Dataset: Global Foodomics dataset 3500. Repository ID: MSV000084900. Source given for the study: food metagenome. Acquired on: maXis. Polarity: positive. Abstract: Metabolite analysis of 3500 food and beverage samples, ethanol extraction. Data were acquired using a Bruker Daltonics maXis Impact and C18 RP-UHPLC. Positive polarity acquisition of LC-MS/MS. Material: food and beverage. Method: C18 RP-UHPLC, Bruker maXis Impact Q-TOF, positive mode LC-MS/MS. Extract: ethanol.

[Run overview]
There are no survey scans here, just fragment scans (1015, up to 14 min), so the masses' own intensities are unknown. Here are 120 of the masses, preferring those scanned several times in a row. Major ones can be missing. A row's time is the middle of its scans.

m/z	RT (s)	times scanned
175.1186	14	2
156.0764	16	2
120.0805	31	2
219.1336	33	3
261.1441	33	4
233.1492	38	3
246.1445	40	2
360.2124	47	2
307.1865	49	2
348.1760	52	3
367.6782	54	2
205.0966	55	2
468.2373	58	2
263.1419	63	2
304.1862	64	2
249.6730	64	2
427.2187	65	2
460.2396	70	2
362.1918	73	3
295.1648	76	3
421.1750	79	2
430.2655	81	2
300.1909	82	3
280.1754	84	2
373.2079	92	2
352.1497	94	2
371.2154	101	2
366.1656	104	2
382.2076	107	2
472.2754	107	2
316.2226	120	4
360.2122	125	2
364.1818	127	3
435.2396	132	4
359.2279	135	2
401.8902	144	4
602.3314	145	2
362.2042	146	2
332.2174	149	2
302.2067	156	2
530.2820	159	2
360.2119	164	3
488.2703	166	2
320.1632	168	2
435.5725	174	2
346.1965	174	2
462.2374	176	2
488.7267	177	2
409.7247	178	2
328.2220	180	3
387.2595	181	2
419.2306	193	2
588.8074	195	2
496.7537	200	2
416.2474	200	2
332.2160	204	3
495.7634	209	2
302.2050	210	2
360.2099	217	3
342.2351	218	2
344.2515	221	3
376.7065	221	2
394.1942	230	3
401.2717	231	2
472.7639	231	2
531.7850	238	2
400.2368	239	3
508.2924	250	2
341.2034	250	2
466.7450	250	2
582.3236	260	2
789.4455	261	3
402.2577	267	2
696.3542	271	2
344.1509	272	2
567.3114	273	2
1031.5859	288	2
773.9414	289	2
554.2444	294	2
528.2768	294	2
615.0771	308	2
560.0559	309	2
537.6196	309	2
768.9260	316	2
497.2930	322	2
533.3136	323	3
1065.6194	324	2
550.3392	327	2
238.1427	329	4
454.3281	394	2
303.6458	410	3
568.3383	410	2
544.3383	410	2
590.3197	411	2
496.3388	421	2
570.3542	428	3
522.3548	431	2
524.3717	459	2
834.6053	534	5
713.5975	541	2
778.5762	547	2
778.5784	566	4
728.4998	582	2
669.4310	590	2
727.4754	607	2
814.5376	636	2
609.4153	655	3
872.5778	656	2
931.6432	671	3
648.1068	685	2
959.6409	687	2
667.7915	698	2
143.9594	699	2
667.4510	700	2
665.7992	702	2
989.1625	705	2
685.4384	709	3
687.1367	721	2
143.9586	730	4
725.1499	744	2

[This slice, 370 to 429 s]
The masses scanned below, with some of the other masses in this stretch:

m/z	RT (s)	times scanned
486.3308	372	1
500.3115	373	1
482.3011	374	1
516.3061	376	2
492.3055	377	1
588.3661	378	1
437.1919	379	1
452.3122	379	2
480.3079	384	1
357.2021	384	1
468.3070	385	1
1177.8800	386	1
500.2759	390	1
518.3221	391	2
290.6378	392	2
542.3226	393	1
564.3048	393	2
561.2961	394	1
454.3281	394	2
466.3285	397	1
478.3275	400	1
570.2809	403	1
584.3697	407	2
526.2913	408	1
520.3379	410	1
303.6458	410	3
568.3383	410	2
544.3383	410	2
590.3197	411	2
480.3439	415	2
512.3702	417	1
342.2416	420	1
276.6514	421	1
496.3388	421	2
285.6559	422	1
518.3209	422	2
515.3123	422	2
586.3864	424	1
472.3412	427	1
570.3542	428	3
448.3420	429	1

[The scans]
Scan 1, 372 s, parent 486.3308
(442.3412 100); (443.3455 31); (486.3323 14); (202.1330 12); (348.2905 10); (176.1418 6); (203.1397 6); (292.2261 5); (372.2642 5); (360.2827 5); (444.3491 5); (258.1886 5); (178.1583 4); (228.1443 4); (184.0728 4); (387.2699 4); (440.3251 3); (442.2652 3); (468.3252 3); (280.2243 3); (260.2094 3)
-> Ion formula probably C28H44N3O4+.
Assigned peaks: m/z 486.3323 C28H44N3O4+ (precursor); m/z 442.3412 C27H44N3O2+ (loss of CO2); m/z 372.2642 C22H34N3O2+ (loss of C6H10O2); m/z 360.2827 C18H38N3O4+ (loss of C10H6); m/z 348.2905 C22H38NO2+ (loss of C6H6N2O2); m/z 292.2261 C18H30NO2+ (loss of C10H14N2O2); m/z 203.1397 C9H19N2O3+; m/z 202.1330 C12H16N3+; m/z 178.1583 C12H20N+; m/z 176.1418 C12H18N+

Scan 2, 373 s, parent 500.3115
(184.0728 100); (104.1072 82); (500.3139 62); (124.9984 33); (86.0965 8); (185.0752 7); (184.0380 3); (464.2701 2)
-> Ion formula C26H47NO6P+; adduct and structure open. Class: Glycerophospholipids.
Assigned peaks: m/z 500.3139 C26H47NO6P+ (precursor); m/z 184.0728 C5H15NO4P+; m/z 104.1072 C5H14NO+; m/z 86.0965 C5H12N+

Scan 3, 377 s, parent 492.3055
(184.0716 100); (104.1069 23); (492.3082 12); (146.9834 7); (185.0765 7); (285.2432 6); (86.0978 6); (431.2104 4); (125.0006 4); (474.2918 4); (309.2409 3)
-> C24H47NO7P+; most likely C24H46NO7P as [M+H]+. No structure assigned. Class: Glycerophospholipids. This scan alone may not settle the call.
Assigned peaks: m/z 492.3082 C24H47NO7P+ (precursor); m/z 285.2432 C17H33O3+; m/z 184.0716 C5H15NO4P+; m/z 146.9834 C4H4O4P+; m/z 104.1069 C5H14NO+

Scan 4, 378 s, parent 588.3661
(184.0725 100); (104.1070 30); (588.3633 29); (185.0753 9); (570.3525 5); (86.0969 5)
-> [M+H]+ of PC 22:3, C30H54NO8P.
Assigned peaks: m/z 588.3633 C30H55NO8P+ (precursor); m/z 570.3525 C30H53NO7P+ (loss of H2O); m/z 184.0725 C5H15NO4P+; m/z 104.1070 C5H14NO+; m/z 86.0969 C5H12N+

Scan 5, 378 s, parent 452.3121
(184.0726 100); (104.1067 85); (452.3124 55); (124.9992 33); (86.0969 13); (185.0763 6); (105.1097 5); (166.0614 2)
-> A weak lead: LPC O-14:1, C22H46NO6P, [M+H]+.
Assigned peaks: m/z 452.3124 C22H47NO6P+ (precursor); m/z 184.0726 C5H15NO4P+; m/z 124.9992 C2H6O4P+; m/z 104.1067 C5H14NO+; m/z 86.0969 C5H12N+

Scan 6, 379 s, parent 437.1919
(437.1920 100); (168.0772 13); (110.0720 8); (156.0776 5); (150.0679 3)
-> Ion formula probably C24H30NaO6+. This scan alone may not settle the call.
Assigned peaks: m/z 437.1920 C24H30NaO6+ (precursor); m/z 168.0772 C9H12O3+•; m/z 150.0679 C9H10O2+•

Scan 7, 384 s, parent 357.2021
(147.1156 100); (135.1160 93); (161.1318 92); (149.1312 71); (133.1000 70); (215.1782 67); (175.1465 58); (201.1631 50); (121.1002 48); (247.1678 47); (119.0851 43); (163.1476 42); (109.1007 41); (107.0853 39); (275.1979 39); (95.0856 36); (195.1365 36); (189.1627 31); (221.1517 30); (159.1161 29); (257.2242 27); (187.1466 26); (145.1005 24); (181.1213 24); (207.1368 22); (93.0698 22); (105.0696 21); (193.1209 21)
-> C20H30NaO4+; most likely C20H30O4 as [M+Na]+. No structure assigned.
Assigned peaks: m/z 247.1678 C16H23O2+ (loss of C4H7NaO2); m/z 215.1782 C16H23+ (loss of C4H7NaO4); m/z 207.1368 C13H19O2+ (loss of C7H11NaO2); m/z 201.1631 C15H21+ (loss of C5H9NaO4); m/z 195.1365 C12H19O2+ (loss of C8H11NaO2); m/z 193.1209 C12H17O2+ (loss of C8H13NaO2); m/z 189.1627 C14H21+ (loss of C6H9NaO4); m/z 187.1466 C14H19+ (loss of C6H11NaO4); m/z 181.1213 C11H17O2+ (loss of C9H13NaO2); m/z 175.1465 C13H19+ (loss of C7H11NaO4); m/z 163.1476 C12H19+ (loss of C8H11NaO4); m/z 161.1318 C12H17+ (loss of C8H13NaO4); m/z 159.1161 C12H15+ (loss of C8H15NaO4); m/z 149.1312 C11H17+; m/z 147.1156 C11H15+; m/z 145.1005 C11H13+; m/z 135.1160 C10H15+; m/z 133.1000 C10H13+; m/z 121.1002 C9H13+; m/z 119.0851 C9H11+; m/z 109.1007 C8H13+; m/z 107.0853 C8H11+; m/z 105.0696 C8H9+; m/z 95.0856 C7H11+; m/z 93.0698 C7H9+

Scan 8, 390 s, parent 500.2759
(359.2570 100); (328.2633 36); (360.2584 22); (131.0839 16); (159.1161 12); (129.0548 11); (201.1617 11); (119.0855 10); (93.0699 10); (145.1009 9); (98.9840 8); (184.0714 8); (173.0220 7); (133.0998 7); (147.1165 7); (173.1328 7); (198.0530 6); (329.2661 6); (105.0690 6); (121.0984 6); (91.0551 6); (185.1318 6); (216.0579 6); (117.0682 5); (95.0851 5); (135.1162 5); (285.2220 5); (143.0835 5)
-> Ion formula C25H43NO7P+; adduct and structure open. Class: Glycerophospholipids.
Assigned peaks: m/z 359.2570 C23H35O3+ (loss of C2H8NO4P); m/z 328.2633 C22H34NO+ (loss of C3H9O6P); m/z 285.2220 C20H29O+; m/z 198.0530 C5H13NO5P+; m/z 185.1318 C14H17+; m/z 173.1328 C13H17+; m/z 159.1161 C12H15+; m/z 147.1165 C11H15+; m/z 145.1009 C11H13+; m/z 135.1162 C10H15+; m/z 133.0998 C10H13+; m/z 129.0548 C6H9O3+; m/z 119.0855 C9H11+; m/z 105.0690 C8H9+; m/z 98.9840 H4O4P+; m/z 95.0851 C7H11+; m/z 93.0699 C7H9+

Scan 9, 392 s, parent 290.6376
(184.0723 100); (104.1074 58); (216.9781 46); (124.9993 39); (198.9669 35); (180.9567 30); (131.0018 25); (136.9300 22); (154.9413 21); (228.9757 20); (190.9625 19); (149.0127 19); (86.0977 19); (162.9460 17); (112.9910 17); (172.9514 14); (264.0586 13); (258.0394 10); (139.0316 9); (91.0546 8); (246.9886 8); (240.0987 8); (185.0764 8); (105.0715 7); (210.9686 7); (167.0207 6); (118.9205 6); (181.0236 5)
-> No formula scored well. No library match.

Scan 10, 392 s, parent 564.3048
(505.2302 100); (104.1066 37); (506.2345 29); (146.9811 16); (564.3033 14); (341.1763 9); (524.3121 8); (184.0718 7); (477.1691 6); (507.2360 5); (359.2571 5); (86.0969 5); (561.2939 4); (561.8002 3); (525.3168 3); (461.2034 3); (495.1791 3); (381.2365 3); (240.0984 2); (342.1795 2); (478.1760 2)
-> Likely the lipid LPC 20:5 (C28H48NO7P, [M+Na]+).
Assigned peaks: m/z 505.2302 C25H39NaO7P+ (loss of C3H9N); m/z 359.2571 C23H35O3+; m/z 146.9811 C2H5NaO4P+; m/z 104.1066 C5H14NO+; m/z 86.0969 C5H12N+

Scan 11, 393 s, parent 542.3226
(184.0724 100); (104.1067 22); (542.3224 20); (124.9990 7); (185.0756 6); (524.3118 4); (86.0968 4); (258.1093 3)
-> Elutes with scan 10, and together they fit one molecule, C28H48NO7P, as [M+Na]+ there and [M+H]+ here. Level 3: LPC 20:5 | C28H48NO7P | [M+H]+.
Assigned peaks: m/z 542.3224 C28H49NO7P+ (precursor); m/z 524.3118 C28H47NO6P+ (loss of H2O); m/z 184.0724 C5H15NO4P+; m/z 124.9990 C2H6O4P+; m/z 104.1067 C5H14NO+

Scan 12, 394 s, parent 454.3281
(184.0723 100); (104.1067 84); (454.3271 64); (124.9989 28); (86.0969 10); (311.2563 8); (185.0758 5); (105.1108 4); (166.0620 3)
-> Likely the lipid LPC O-14:0 (C22H48NO6P, [M+H]+).
Assigned peaks: m/z 454.3271 C22H49NO6P+ (precursor); m/z 311.2563 C19H35O3+; m/z 184.0723 C5H15NO4P+; m/z 124.9989 C2H6O4P+; m/z 104.1067 C5H14NO+; m/z 86.0969 C5H12N+

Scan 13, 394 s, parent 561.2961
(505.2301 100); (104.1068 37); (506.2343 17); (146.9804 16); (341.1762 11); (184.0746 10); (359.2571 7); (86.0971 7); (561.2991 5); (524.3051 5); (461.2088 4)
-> By mass alone: 104.1068 C5H14NO+, 86.0971 C5H12N+. Commonly read as 104.1068 (choline), though other structures fit. No formula scored well. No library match.

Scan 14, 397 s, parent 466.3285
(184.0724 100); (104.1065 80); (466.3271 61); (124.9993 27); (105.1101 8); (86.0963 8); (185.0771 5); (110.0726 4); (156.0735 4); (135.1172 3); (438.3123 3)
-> A weak lead: LPC O-15:1, C23H48NO6P, [M+H]+.
Assigned peaks: m/z 466.3271 C23H49NO6P+ (precursor); m/z 184.0724 C5H15NO4P+; m/z 124.9993 C2H6O4P+; m/z 104.1065 C5H14NO+; m/z 86.0963 C5H12N+

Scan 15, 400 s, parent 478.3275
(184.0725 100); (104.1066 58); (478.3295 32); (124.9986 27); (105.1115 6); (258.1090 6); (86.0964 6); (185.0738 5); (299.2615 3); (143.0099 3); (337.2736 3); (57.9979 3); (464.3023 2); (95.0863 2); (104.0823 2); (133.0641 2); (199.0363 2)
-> Ion formula C24H49NO6P+; adduct and structure open. Class: Glycerophospholipids.
Assigned peaks: m/z 478.3295 C24H49NO6P+ (precursor); m/z 258.1090 C8H21NO6P+; m/z 184.0725 C5H15NO4P+; m/z 124.9986 C2H6O4P+; m/z 104.1066 C5H14NO+; m/z 86.0964 C5H12N+

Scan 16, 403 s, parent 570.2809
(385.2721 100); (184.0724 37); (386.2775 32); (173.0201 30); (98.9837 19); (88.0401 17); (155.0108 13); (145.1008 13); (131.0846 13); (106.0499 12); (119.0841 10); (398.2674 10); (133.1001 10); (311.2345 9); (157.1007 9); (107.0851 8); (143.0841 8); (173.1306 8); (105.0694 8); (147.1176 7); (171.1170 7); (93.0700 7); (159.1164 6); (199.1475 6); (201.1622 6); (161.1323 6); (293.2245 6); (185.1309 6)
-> Likely the lipid LPS 22:6 (C28H44NO9P, [M+H]+).
Assigned peaks: m/z 201.1622 C15H21+; m/z 199.1475 C15H19+; m/z 185.1309 C14H17+; m/z 184.0724 C5H15NO4P+; m/z 173.0201 C3H10O6P+; m/z 171.1170 C13H15+; m/z 161.1323 C12H17+; m/z 159.1164 C12H15+; m/z 157.1007 C12H13+; m/z 155.0108 C3H8O5P+; m/z 145.1008 C11H13+; m/z 143.0841 C11H11+; m/z 133.1001 C10H13+; m/z 131.0846 C10H11+; m/z 107.0851 C8H11+; m/z 106.0499 C3H8NO3+; m/z 105.0694 C8H9+; m/z 98.9837 H4O4P+; m/z 93.0700 C7H9+; m/z 88.0401 C3H6NO2+

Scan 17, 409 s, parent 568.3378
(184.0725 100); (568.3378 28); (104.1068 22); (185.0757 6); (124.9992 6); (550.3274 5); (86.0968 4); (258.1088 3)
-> Lipid: LPC 22:6 (C30H50NO7P, [M+H]+).
Assigned peaks: m/z 568.3378 C30H51NO7P+ (precursor); m/z 550.3274 C30H49NO6P+ (loss of H2O); m/z 184.0725 C5H15NO4P+; m/z 124.9992 C2H6O4P+; m/z 104.1068 C5H14NO+

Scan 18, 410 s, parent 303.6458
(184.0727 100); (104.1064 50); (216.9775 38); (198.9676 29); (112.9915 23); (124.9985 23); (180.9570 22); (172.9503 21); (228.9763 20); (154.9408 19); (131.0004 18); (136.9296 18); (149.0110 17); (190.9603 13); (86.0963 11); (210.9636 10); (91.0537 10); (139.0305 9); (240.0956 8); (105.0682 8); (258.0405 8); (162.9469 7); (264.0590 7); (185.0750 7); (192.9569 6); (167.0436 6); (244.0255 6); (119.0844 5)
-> By mass alone: 91.0537 C7H7+, 86.0963 C5H12N+. No formula scored well. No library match.

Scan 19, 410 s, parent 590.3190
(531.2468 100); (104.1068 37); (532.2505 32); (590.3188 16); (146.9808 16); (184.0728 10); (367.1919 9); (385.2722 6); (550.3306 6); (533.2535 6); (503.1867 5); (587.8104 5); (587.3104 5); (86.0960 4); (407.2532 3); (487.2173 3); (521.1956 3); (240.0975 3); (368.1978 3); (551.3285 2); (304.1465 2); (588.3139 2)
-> Comes out with scan 17, and the two masses fit one molecule, C30H50NO7P, as [M+H]+ there and [M+Na]+ here. A weak lead: LPC 22:6, C30H50NO7P, [M+Na]+.
Assigned peaks: m/z 550.3306 C30H49NO6P+ (loss of HNaO); m/z 531.2468 C27H41NaO7P+ (loss of C3H9N); m/z 146.9808 C2H5NaO4P+; m/z 104.1068 C5H14NO+; m/z 86.0960 C5H12N+

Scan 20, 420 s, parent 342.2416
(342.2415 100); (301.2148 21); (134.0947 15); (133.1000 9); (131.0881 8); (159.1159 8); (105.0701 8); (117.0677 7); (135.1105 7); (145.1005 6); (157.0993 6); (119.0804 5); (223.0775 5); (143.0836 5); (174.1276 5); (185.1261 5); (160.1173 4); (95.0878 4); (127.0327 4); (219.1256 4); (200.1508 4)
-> Ion formula C22H32NO2+; adduct and structure open.

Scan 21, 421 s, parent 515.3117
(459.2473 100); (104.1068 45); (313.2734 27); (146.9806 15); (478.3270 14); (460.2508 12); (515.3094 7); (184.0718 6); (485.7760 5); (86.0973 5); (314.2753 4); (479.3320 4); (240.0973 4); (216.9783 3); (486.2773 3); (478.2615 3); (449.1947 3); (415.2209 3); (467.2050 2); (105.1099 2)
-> Neutral losses: C4H8 to 459.2473. By mass alone: 104.1068 C5H14NO+. Commonly read as 104.1068 (choline), though other structures fit. No formula scored well. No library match.

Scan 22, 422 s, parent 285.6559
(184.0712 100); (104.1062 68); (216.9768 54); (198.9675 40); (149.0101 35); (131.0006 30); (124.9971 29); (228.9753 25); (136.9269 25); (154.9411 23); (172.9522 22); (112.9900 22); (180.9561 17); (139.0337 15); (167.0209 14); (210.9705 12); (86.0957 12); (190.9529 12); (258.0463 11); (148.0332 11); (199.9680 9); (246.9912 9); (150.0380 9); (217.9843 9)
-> No formula scored well. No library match.

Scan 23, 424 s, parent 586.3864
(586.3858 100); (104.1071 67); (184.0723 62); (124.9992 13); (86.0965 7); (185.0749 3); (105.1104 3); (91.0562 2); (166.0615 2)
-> [M+H]+ of LPC 23:4, C31H56NO7P (rule-based lipid annotation).
Assigned peaks: m/z 586.3858 C31H57NO7P+ (precursor); m/z 184.0723 C5H15NO4P+; m/z 124.9992 C2H6O4P+; m/z 104.1071 C5H14NO+; m/z 86.0965 C5H12N+

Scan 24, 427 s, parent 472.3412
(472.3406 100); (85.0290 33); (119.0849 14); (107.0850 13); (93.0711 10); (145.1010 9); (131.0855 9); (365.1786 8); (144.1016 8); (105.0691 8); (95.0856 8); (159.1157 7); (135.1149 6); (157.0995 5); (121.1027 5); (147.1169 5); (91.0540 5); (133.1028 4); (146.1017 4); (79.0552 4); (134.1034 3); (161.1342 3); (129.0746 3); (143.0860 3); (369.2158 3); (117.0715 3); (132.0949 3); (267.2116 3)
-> Ion formula C29H46NO4+; adduct and structure open.
Assigned peaks: m/z 472.3406 C29H46NO4+ (precursor); m/z 267.2116 C20H27+; m/z 159.1157 C12H15+; m/z 147.1169 C11H15+; m/z 145.1010 C11H13+; m/z 144.1016 C7H14NO2+; m/z 143.0860 C11H11+; m/z 131.0855 C10H11+; m/z 119.0849 C9H11+; m/z 107.0850 C8H11+; m/z 105.0691 C8H9+; m/z 95.0856 C7H11+; m/z 91.0540 C7H7+; m/z 85.0290 C4H5O2+

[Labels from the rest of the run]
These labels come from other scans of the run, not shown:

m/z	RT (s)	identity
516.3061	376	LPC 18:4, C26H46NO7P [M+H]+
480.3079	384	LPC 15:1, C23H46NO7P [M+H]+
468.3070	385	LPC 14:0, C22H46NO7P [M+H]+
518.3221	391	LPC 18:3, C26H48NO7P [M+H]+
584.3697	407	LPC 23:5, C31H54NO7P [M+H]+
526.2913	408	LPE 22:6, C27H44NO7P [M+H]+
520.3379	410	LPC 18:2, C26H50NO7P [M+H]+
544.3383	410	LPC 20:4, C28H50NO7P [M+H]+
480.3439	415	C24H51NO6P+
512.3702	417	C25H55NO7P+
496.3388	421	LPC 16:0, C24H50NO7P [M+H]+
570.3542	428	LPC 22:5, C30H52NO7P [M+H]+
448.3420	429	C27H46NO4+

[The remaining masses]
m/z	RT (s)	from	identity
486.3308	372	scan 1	tentatively C28H44N3O4+
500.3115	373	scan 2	C26H47NO6P+
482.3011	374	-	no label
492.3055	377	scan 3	probably C24H46NO7P [M+H]+
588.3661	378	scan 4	PC 22:3, C30H54NO8P [M+H]+
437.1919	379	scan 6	tentatively C24H30NaO6+
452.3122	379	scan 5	tentatively LPC O-14:1, C22H46NO6P [M+H]+
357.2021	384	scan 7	probably C20H30O4 [M+Na]+
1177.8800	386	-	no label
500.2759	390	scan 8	C25H43NO7P+
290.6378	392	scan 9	no label
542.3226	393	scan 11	LPC 20:5, C28H48NO7P [M+H]+
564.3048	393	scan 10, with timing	probably [M+Na]+ of the molecule that gives 542.3226 (LPC 20:5)
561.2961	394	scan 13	no label
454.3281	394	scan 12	likely LPC O-14:0, C22H48NO6P [M+H]+
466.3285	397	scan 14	tentatively LPC O-15:1, C23H48NO6P [M+H]+
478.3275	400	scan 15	C24H49NO6P+
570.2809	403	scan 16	likely LPS 22:6, C28H44NO9P [M+H]+
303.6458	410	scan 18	no label
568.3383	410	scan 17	LPC 22:6, C30H50NO7P [M+H]+
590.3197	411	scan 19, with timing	probably [M+Na]+ of the molecule that gives 568.3383 (LPC 22:6)
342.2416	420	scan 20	probably C22H32NO2+
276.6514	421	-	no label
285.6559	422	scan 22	no label
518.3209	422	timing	probably [M+Na]+ of the molecule that gives 496.3388 (LPC 16:0)
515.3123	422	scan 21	no label
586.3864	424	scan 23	LPC 23:4, C31H56NO7P [M+H]+
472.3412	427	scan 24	C29H46NO4+

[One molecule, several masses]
- At 393 s, 2 masses probably come from one molecule, LPC 20:5 (C28H48NO7P): 542.3226 [M+H]+ and 564.3048 [M+Na]+.
- At 410 s, 2 masses probably come from one molecule, LPC 22:6 (C30H50NO7P): 568.3383 [M+H]+ and 590.3197 [M+Na]+.
- At 421 s, 2 masses probably come from one molecule, LPC 16:0 (C24H50NO7P): 496.3388 [M+H]+ and 518.3209 [M+Na]+.